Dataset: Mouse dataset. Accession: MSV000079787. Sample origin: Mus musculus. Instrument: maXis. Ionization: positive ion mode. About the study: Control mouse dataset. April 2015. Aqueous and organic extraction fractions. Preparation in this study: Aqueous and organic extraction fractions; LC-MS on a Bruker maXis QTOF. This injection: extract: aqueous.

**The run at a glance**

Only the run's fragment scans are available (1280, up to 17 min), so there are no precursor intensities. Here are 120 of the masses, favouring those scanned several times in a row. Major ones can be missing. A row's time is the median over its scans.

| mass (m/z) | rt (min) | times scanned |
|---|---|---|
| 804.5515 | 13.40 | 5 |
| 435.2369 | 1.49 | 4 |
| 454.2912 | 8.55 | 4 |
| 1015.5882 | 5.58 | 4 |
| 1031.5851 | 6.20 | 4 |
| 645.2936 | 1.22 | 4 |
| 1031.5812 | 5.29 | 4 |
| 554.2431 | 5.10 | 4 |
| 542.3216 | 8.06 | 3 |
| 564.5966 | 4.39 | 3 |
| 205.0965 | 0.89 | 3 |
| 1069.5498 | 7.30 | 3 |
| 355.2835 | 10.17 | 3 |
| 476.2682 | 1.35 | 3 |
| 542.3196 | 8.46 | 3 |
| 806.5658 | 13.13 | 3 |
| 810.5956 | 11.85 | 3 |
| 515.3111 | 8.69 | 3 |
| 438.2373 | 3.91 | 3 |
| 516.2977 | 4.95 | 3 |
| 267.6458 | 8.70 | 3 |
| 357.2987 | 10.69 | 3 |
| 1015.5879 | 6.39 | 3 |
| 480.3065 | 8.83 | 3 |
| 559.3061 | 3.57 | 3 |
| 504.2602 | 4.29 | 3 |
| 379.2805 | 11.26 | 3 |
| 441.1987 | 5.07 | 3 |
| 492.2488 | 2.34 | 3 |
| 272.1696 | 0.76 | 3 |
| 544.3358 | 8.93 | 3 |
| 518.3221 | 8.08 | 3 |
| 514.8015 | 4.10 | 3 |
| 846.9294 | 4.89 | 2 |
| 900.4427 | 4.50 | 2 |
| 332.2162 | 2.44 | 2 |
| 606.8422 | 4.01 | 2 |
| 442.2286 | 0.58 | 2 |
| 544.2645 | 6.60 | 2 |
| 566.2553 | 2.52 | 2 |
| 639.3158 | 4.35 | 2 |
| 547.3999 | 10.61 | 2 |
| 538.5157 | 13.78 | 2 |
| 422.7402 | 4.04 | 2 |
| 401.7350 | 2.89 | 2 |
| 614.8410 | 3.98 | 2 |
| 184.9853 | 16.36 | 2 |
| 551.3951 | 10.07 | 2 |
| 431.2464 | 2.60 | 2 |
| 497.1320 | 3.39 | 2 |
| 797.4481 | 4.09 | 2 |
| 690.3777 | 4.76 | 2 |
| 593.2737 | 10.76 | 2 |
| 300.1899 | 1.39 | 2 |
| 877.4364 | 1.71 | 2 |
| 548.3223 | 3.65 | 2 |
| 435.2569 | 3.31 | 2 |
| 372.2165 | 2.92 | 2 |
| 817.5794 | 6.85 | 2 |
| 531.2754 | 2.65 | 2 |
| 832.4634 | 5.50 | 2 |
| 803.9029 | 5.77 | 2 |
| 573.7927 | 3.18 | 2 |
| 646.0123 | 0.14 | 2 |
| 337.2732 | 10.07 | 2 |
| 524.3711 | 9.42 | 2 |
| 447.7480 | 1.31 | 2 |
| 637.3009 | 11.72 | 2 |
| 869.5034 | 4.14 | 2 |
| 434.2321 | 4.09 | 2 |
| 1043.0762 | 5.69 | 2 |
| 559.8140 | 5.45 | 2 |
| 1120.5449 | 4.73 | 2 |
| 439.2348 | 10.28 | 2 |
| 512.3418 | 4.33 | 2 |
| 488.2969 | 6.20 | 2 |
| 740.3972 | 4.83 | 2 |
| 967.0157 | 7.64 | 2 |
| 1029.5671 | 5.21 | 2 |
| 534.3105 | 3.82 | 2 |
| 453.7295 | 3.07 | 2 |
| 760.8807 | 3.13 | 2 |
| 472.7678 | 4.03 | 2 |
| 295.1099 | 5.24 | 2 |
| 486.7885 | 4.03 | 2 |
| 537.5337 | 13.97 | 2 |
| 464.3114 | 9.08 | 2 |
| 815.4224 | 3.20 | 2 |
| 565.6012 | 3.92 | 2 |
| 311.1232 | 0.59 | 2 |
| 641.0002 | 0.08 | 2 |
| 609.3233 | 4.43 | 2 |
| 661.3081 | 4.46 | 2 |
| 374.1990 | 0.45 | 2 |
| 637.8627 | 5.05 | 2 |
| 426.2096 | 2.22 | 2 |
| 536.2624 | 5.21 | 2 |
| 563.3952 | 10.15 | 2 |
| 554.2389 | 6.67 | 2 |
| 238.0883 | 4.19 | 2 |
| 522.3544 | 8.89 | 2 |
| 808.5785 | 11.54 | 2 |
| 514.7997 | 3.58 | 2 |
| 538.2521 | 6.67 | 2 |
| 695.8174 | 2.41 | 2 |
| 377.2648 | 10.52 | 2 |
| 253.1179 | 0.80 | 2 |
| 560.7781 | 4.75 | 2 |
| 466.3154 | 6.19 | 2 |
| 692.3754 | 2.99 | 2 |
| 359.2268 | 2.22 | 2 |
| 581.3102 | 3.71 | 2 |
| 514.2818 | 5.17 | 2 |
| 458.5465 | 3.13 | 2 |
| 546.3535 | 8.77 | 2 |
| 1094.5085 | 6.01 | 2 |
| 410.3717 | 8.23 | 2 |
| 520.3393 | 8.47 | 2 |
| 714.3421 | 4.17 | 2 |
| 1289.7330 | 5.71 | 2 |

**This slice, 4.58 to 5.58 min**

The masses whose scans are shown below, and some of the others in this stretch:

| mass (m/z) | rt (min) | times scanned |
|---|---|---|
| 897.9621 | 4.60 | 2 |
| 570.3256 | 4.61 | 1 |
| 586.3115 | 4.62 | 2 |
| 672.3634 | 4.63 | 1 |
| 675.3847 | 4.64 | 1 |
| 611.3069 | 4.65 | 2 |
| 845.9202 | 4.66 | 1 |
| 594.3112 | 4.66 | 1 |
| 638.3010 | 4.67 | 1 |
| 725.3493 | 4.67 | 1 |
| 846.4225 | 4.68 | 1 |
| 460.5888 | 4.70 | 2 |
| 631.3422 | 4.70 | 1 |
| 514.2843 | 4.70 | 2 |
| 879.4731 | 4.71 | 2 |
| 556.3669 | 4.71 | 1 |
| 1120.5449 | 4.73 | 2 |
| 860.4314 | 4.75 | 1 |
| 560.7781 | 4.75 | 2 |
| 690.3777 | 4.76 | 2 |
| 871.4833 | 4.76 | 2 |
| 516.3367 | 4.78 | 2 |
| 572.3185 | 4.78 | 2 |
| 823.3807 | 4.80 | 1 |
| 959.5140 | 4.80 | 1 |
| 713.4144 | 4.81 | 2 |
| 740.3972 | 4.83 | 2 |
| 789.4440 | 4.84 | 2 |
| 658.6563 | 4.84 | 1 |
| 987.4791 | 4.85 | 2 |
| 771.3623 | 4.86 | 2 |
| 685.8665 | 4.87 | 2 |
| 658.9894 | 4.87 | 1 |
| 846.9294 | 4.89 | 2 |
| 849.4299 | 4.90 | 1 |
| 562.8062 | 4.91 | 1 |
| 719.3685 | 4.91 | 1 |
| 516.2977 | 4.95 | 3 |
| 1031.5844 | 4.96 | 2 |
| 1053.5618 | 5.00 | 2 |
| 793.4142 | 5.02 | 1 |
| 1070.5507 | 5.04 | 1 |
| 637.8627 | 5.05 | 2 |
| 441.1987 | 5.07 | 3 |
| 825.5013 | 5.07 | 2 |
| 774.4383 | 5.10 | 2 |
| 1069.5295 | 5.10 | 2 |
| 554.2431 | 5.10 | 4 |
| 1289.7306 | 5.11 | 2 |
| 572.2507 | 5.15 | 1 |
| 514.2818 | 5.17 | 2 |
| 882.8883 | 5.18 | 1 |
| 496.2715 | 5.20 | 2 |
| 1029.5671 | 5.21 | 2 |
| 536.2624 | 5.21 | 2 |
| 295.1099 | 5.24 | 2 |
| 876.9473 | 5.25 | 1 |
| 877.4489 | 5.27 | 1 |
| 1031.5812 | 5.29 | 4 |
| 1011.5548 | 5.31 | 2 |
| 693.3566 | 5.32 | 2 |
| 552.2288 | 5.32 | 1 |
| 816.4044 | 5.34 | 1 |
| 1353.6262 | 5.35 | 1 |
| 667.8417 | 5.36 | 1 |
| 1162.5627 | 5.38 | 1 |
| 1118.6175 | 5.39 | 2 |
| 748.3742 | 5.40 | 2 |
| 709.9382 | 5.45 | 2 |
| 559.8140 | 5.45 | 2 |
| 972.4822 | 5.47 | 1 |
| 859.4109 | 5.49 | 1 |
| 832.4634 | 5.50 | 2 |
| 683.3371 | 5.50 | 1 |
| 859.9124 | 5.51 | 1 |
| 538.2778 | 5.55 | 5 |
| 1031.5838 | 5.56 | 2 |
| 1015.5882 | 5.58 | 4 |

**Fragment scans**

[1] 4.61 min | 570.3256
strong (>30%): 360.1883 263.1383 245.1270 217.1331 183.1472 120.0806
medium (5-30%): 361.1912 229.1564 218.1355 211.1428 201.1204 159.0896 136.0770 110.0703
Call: By mass alone: 110.0703 C5H8N3+. Formula: undetermined. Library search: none.

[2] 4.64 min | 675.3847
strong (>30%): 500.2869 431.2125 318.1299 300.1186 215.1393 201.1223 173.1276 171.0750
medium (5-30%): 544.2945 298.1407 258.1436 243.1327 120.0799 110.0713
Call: By mass alone: 173.1276 C8H17N2O2+, 171.0750 C7H11N2O3+. Formula: undetermined. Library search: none.

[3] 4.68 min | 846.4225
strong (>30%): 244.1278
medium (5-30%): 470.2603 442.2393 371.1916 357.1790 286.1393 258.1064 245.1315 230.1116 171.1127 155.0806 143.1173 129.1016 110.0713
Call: By mass alone: 155.0806 C7H11N2O2+, 143.1173 C7H15N2O+. Formula: undetermined. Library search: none.

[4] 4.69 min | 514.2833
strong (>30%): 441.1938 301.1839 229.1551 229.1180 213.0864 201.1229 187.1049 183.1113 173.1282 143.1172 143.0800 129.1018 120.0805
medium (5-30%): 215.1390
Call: By mass alone: 173.1282 C8H17N2O2+, 143.1172 C7H15N2O+. Formula: undetermined. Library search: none.

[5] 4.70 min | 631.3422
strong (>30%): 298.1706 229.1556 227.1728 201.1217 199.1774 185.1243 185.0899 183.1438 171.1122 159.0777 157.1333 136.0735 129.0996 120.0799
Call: By mass alone: 171.1122 C8H15N2O2+, 157.1333 C8H17N2O+. Formula: undetermined. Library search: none.

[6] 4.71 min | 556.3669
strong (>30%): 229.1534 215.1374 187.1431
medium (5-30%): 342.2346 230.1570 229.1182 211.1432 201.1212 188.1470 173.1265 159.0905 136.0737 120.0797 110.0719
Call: Likely formula C27H49N5O7 ([M+H]+, ion C27H50N5O7+). Estimated probability 0.93. Class: Polypeptides.
Fragment ions: m/z 159.0905 C10H11N2+; m/z 187.1431 C9H19N2O2+; m/z 211.1432 C11H19N2O2+; m/z 215.1374 C10H19N2O3+; m/z 229.1182 C10H17N2O4+; m/z 229.1534 C11H21N2O3+

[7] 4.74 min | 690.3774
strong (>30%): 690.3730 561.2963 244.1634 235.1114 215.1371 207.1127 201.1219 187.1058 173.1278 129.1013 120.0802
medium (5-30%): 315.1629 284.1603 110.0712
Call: By mass alone: 173.1278 C8H17N2O2+. Formula: undetermined. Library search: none.

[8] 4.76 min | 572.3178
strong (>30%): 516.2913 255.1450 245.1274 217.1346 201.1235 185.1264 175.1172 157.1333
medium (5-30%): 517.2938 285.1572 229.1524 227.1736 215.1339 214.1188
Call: By mass alone: 157.1333 C8H17N2O+. Formula: undetermined. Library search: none.

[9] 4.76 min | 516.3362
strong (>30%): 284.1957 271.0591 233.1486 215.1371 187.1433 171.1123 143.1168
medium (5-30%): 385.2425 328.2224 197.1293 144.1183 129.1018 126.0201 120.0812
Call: Likely formula C24H45N5O7 ([M+H]+, ion C24H46N5O7+). Estimated probability 0.94. Class: Carboxylic acids and derivatives.
Fragment ions: m/z 143.1168 C7H15N2O+; m/z 171.1123 C8H15N2O2+; m/z 187.1433 C9H19N2O2+; m/z 233.1486 C10H21N2O4+; m/z 271.0591 C15H11O5+; m/z 284.1957 C14H26N3O3+; m/z 328.2224 C16H30N3O4+; m/z 385.2425 C18H33N4O5+

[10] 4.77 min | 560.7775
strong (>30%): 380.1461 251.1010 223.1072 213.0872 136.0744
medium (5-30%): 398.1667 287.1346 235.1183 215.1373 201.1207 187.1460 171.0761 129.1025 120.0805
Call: By mass alone: 171.0761 C7H11N2O3+. Formula: undetermined. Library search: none.

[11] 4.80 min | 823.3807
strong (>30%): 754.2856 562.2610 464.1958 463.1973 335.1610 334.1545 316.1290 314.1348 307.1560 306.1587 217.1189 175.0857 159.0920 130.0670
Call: Formula: undetermined. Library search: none.

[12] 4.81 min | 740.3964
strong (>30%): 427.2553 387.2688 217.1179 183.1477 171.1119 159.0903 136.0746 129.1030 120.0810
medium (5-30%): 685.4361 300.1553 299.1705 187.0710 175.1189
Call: By mass alone: 171.1119 C8H15N2O2+. Formula: undetermined. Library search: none.

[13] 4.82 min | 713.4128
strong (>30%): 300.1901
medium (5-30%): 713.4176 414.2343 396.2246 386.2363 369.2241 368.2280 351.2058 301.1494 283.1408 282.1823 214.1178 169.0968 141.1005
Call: By mass alone: 169.0968 C8H13N2O2+. Formula: undetermined. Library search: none.

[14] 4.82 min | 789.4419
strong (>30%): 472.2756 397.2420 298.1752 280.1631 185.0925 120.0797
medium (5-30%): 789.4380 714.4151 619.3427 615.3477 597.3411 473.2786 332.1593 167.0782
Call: Formula: undetermined. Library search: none.

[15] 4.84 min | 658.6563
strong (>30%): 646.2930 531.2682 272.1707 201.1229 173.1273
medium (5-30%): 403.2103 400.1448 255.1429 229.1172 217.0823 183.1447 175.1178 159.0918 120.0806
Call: Formula: undetermined. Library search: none.

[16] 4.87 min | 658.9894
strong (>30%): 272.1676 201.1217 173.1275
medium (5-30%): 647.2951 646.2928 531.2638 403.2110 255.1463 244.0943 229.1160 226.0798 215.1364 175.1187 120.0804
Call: By mass alone: 173.1275 C8H17N2O2+. Formula: undetermined. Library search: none.

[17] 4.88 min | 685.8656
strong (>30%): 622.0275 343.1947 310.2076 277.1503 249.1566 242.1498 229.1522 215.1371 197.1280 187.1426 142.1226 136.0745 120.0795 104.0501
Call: By mass alone: 142.1226 C8H16NO+. Formula: undetermined. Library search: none.

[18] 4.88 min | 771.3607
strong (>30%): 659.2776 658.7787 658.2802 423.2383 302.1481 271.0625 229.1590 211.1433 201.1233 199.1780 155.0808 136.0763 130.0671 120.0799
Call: By mass alone: 155.0808 C7H11N2O2+. Formula: undetermined. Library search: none.

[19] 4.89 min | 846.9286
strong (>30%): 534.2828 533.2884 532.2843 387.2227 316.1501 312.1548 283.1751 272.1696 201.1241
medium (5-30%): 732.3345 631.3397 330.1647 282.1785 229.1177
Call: Formula: undetermined. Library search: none.

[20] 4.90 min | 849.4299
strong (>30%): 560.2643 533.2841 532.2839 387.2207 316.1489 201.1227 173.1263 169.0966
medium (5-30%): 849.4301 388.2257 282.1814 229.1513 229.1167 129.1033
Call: By mass alone: 169.0966 C8H13N2O2+. Formula: undetermined. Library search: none.

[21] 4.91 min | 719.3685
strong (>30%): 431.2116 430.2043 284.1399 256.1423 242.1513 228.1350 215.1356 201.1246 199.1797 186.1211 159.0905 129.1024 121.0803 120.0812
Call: By mass alone: 159.0905 C10H11N2+. Formula: undetermined. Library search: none.

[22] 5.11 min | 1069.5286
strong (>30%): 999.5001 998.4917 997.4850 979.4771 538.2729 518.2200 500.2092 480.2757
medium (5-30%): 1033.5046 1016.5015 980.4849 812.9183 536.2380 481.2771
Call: Losses from the precursor: 2 H2O to 1033.5046. Formula: undetermined. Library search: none.

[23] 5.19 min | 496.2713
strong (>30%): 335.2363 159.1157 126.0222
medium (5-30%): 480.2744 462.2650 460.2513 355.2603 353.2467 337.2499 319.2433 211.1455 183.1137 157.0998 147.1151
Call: Likely formula C26H41NO6S ([M+H]+, ion C26H42NO6S+). Estimated probability 0.77. Class: Steroids and steroid derivatives.
Fragment ions: m/z 126.0222 C2H8NO3S+; m/z 157.0998 C12H13+; m/z 159.1157 C12H15+; m/z 319.2433 C21H35S+; m/z 335.2363 C24H31O+; m/z 337.2499 C24H33O+; m/z 353.2467 C24H33O2+; m/z 355.2603 C24H35O2+; m/z 460.2513 C26H38NO4S+

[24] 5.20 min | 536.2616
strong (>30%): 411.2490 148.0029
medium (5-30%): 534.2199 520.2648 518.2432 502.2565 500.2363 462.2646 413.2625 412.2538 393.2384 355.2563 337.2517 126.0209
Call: Likely formula C26H43NO7S ([M+Na]+, ion C26H43NNaO7S+). This scan alone may not settle the call. Estimated probability 0.73.
Fragment ions: m/z 126.0209 C2H8NO3S+; m/z 411.2490 C24H36NaO4+
Chance of each structure for C26H43NO7S [M+Na]+: 17% 7-oxo-taurodeoxycholate, CC(CCC(=O)NCCS(=O)(=O)O)C1CCC2C3C(=O)CC4CC(O)CCC4(C)C3CC(O)C12C; 5% CC(CCC(=O)NCCS(=O)(=O)O)C1CCC2C3C(=O)C(O)C4CC(O)CCC4(C)C3CCC12C (in silico); 78% not listed

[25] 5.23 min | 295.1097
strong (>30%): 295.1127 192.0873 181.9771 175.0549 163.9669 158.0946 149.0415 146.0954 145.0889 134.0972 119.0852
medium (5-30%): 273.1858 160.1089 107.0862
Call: By mass alone: 146.0954 C10H12N+, 119.0852 C9H11+. Formula: undetermined. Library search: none.

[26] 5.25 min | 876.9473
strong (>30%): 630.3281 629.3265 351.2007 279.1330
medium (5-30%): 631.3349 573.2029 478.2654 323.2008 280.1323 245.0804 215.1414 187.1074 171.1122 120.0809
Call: By mass alone: 171.1122 C8H15N2O2+. Formula: undetermined. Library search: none.

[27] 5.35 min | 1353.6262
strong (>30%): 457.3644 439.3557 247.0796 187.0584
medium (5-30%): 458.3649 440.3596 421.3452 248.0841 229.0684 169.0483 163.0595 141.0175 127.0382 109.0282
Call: Likely formula C63H100O31 ([M+H]+, ion C63H101O31+). Estimated probability 0.85.
Fragment ions: m/z 109.0282 C6H5O2+; m/z 127.0382 C6H7O3+; m/z 141.0175 C6H5O4+; m/z 163.0595 C6H11O5+; m/z 169.0483 C8H9O4+; m/z 187.0584 C8H11O5+; m/z 247.0796 C10H15O7+; m/z 421.3452 C30H45O+; m/z 439.3557 C30H47O2+; m/z 457.3644 C30H49O3+
Chance of each structure for C63H100O31 [M+H]+: 7% CC(=O)OCC1OC(OC2C(O)COC(OC3C(O)C(C)(C)CC4C5=CCC6C7(C)CCC(OC8OC(C(=O)O)C(O)C(O)C8OC8OC(CO)C(O)C(O)C8OC8OC(CO)C(O)C(O)C8O)C(C)(CO)C7CCC6(C)C5(C)CCC43C)C2O)C(O)C(O)C1OC(C)=O (in silico); 5% CC(=O)OCC1OC(OC2C(O)COC(OC3C(O)C(C)(C)CC4C5=CCC6C7(C)CCC(OC8OC(C(=O)O)C(O)C(O)C8OC8OC(CO)C(O)C(O)C8OC8OC(CO)C(O)C(O)C8O)C(C)(CO)C7CCC6(C)C5(C)CCC43C)C2O)C(O)C(OC(C)=O)C1O (in silico); 88% not listed

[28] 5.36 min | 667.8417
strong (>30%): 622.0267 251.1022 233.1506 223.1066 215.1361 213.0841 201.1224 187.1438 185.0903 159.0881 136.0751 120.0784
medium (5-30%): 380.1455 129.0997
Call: By mass alone: 136.0751 C8H10NO+. Formula: undetermined. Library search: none.

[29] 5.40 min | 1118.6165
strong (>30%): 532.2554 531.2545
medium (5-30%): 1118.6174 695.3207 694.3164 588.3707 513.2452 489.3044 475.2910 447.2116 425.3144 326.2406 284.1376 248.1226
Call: Ion formula probably C56H84N11O13+. Some main peaks are unassigned, so the spectrum may be mixed.

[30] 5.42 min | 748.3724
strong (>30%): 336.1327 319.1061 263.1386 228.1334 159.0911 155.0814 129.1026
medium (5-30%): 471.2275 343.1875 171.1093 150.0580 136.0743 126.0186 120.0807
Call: By mass alone: 159.0911 C10H11N2+, 155.0814 C7H11N2O2+, 126.0186 C5H4NO3+. Formula: undetermined. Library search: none.

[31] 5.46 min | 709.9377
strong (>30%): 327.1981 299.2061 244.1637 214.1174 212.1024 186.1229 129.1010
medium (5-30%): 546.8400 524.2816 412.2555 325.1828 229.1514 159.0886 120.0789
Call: Formula: undetermined. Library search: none.

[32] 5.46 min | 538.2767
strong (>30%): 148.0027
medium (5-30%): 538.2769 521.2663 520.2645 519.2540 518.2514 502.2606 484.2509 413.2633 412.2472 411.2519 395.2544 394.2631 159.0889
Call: Likely formula C26H45NO7S ([M+Na]+, ion C26H45NNaO7S+). Estimated probability 0.93. Class: Steroids and steroid derivatives.
Fragment ions: m/z 411.2519 C21H40NaO4S+; m/z 413.2633 C24H38NaO4+; m/z 538.2769 precursor
Chance of each structure for C26H45NO7S [M+Na]+: 16% taurohyocholic acid, CC(CCC(=O)NCCS(=O)(=O)O)C1CCC2C3C(O)C(O)C4CC(O)CCC4(C)C3CCC12C; 12% Taurocholic acid, CC(CCC(=O)NCCS(=O)(=O)O)C1CCC2C3C(O)CC4CC(O)CCC4(C)C3CC(O)C12C; 4% CC(CCC(=O)NCCS(=O)(=O)O)C1CCC2C3CC(O)C4CC(O)CCC4(C)C3CC(O)C12C; 3% CC(CCC(=O)NCCS(=O)(=O)O)C1CCC2C3C(O)CC4CC(O)CCC4(C)C3C(O)CC12C; 65% not listed

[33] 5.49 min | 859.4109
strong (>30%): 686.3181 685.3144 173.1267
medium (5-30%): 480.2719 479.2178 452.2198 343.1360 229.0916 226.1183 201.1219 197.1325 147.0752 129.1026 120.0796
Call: By mass alone: 147.0752 C5H11N2O3+. Formula: undetermined. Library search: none.

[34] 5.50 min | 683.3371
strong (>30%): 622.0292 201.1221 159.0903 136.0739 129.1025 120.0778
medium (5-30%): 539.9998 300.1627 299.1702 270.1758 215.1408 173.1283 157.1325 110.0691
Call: By mass alone: 157.1325 C8H17N2O+. Formula: undetermined. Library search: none.

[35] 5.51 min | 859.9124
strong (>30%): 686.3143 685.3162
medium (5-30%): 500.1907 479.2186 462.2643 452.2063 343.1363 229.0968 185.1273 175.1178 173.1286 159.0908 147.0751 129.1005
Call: By mass alone: 159.0908 C10H11N2+, 147.0751 C5H11N2O3+. Formula: undetermined. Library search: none.

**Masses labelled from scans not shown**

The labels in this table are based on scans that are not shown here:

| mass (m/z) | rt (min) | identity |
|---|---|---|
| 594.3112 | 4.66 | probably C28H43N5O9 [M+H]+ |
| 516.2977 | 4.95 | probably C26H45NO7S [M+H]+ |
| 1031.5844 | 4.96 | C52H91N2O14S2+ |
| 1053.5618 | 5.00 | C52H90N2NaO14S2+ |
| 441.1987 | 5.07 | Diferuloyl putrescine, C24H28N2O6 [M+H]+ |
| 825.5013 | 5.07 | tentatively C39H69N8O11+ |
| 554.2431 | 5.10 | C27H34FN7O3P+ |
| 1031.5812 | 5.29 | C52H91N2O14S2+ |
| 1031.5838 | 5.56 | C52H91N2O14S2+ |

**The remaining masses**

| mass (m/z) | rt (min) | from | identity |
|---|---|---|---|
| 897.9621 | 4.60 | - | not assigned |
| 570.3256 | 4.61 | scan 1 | not assigned |
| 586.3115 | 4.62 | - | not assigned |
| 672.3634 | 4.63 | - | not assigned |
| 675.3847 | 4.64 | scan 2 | not assigned |
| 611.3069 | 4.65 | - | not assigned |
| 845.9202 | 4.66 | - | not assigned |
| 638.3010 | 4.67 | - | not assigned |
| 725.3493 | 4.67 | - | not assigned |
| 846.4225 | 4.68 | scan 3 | not assigned |
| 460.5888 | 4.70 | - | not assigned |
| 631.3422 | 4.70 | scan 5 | not assigned |
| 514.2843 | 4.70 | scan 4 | not assigned |
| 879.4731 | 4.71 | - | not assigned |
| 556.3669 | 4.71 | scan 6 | probably C27H49N5O7 [M+H]+ |
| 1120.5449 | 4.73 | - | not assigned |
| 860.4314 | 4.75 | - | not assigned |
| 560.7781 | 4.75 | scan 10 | not assigned |
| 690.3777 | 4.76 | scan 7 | not assigned |
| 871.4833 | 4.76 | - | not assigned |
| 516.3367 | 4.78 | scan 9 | probably C24H45N5O7 [M+H]+ |
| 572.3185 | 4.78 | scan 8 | not assigned |
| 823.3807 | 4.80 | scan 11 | not assigned |
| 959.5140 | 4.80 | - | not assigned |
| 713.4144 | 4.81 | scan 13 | not assigned |
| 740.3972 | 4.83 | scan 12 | not assigned |
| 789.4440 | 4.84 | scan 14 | not assigned |
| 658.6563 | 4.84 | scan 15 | not assigned |
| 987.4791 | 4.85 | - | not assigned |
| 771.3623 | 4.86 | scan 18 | not assigned |
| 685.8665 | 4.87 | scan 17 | not assigned |
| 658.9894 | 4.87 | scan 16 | not assigned |
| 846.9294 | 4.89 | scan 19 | not assigned |
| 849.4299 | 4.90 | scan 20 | not assigned |
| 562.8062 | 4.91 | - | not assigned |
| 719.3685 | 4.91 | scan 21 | not assigned |
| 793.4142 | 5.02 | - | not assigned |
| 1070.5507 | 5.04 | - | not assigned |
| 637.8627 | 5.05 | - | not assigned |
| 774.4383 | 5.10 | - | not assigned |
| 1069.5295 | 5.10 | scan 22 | not assigned |
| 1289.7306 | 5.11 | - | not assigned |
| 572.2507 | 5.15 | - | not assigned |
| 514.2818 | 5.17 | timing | probably [M+H]+ of the molecule that gives 536.2624 (C26H43NO7S) |
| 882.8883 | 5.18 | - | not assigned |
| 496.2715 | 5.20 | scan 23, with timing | probably [M+H-H2O]+ of the molecule that gives 536.2624 (C26H43NO7S) |
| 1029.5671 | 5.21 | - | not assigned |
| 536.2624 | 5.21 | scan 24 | probably C26H43NO7S [M+Na]+ |
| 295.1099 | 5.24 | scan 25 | not assigned |
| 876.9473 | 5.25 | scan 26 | not assigned |
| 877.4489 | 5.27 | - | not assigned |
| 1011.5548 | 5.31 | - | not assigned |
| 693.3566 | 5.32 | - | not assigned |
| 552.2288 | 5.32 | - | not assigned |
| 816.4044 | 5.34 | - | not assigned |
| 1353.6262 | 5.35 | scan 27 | probably C63H100O31 [M+H]+ |
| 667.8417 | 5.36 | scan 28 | not assigned |
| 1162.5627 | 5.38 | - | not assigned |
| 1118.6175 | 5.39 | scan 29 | tentatively C56H84N11O13+ (the spectrum may be mixed) |
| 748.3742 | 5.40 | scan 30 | not assigned |
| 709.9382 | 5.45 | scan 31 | not assigned |
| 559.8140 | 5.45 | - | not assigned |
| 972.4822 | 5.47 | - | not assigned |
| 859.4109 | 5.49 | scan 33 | not assigned |
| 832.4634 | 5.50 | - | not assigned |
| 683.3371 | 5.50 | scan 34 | not assigned |
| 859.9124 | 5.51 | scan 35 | not assigned |
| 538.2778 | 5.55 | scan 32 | probably C26H45NO7S [M+Na]+ |
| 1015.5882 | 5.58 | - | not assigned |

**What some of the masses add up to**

- At 5.21 min, 3 masses probably come from one molecule, C26H43NO7S: 536.2624 [M+Na]+, 514.2818 [M+H]+ and 496.2715 [M+H-H2O]+.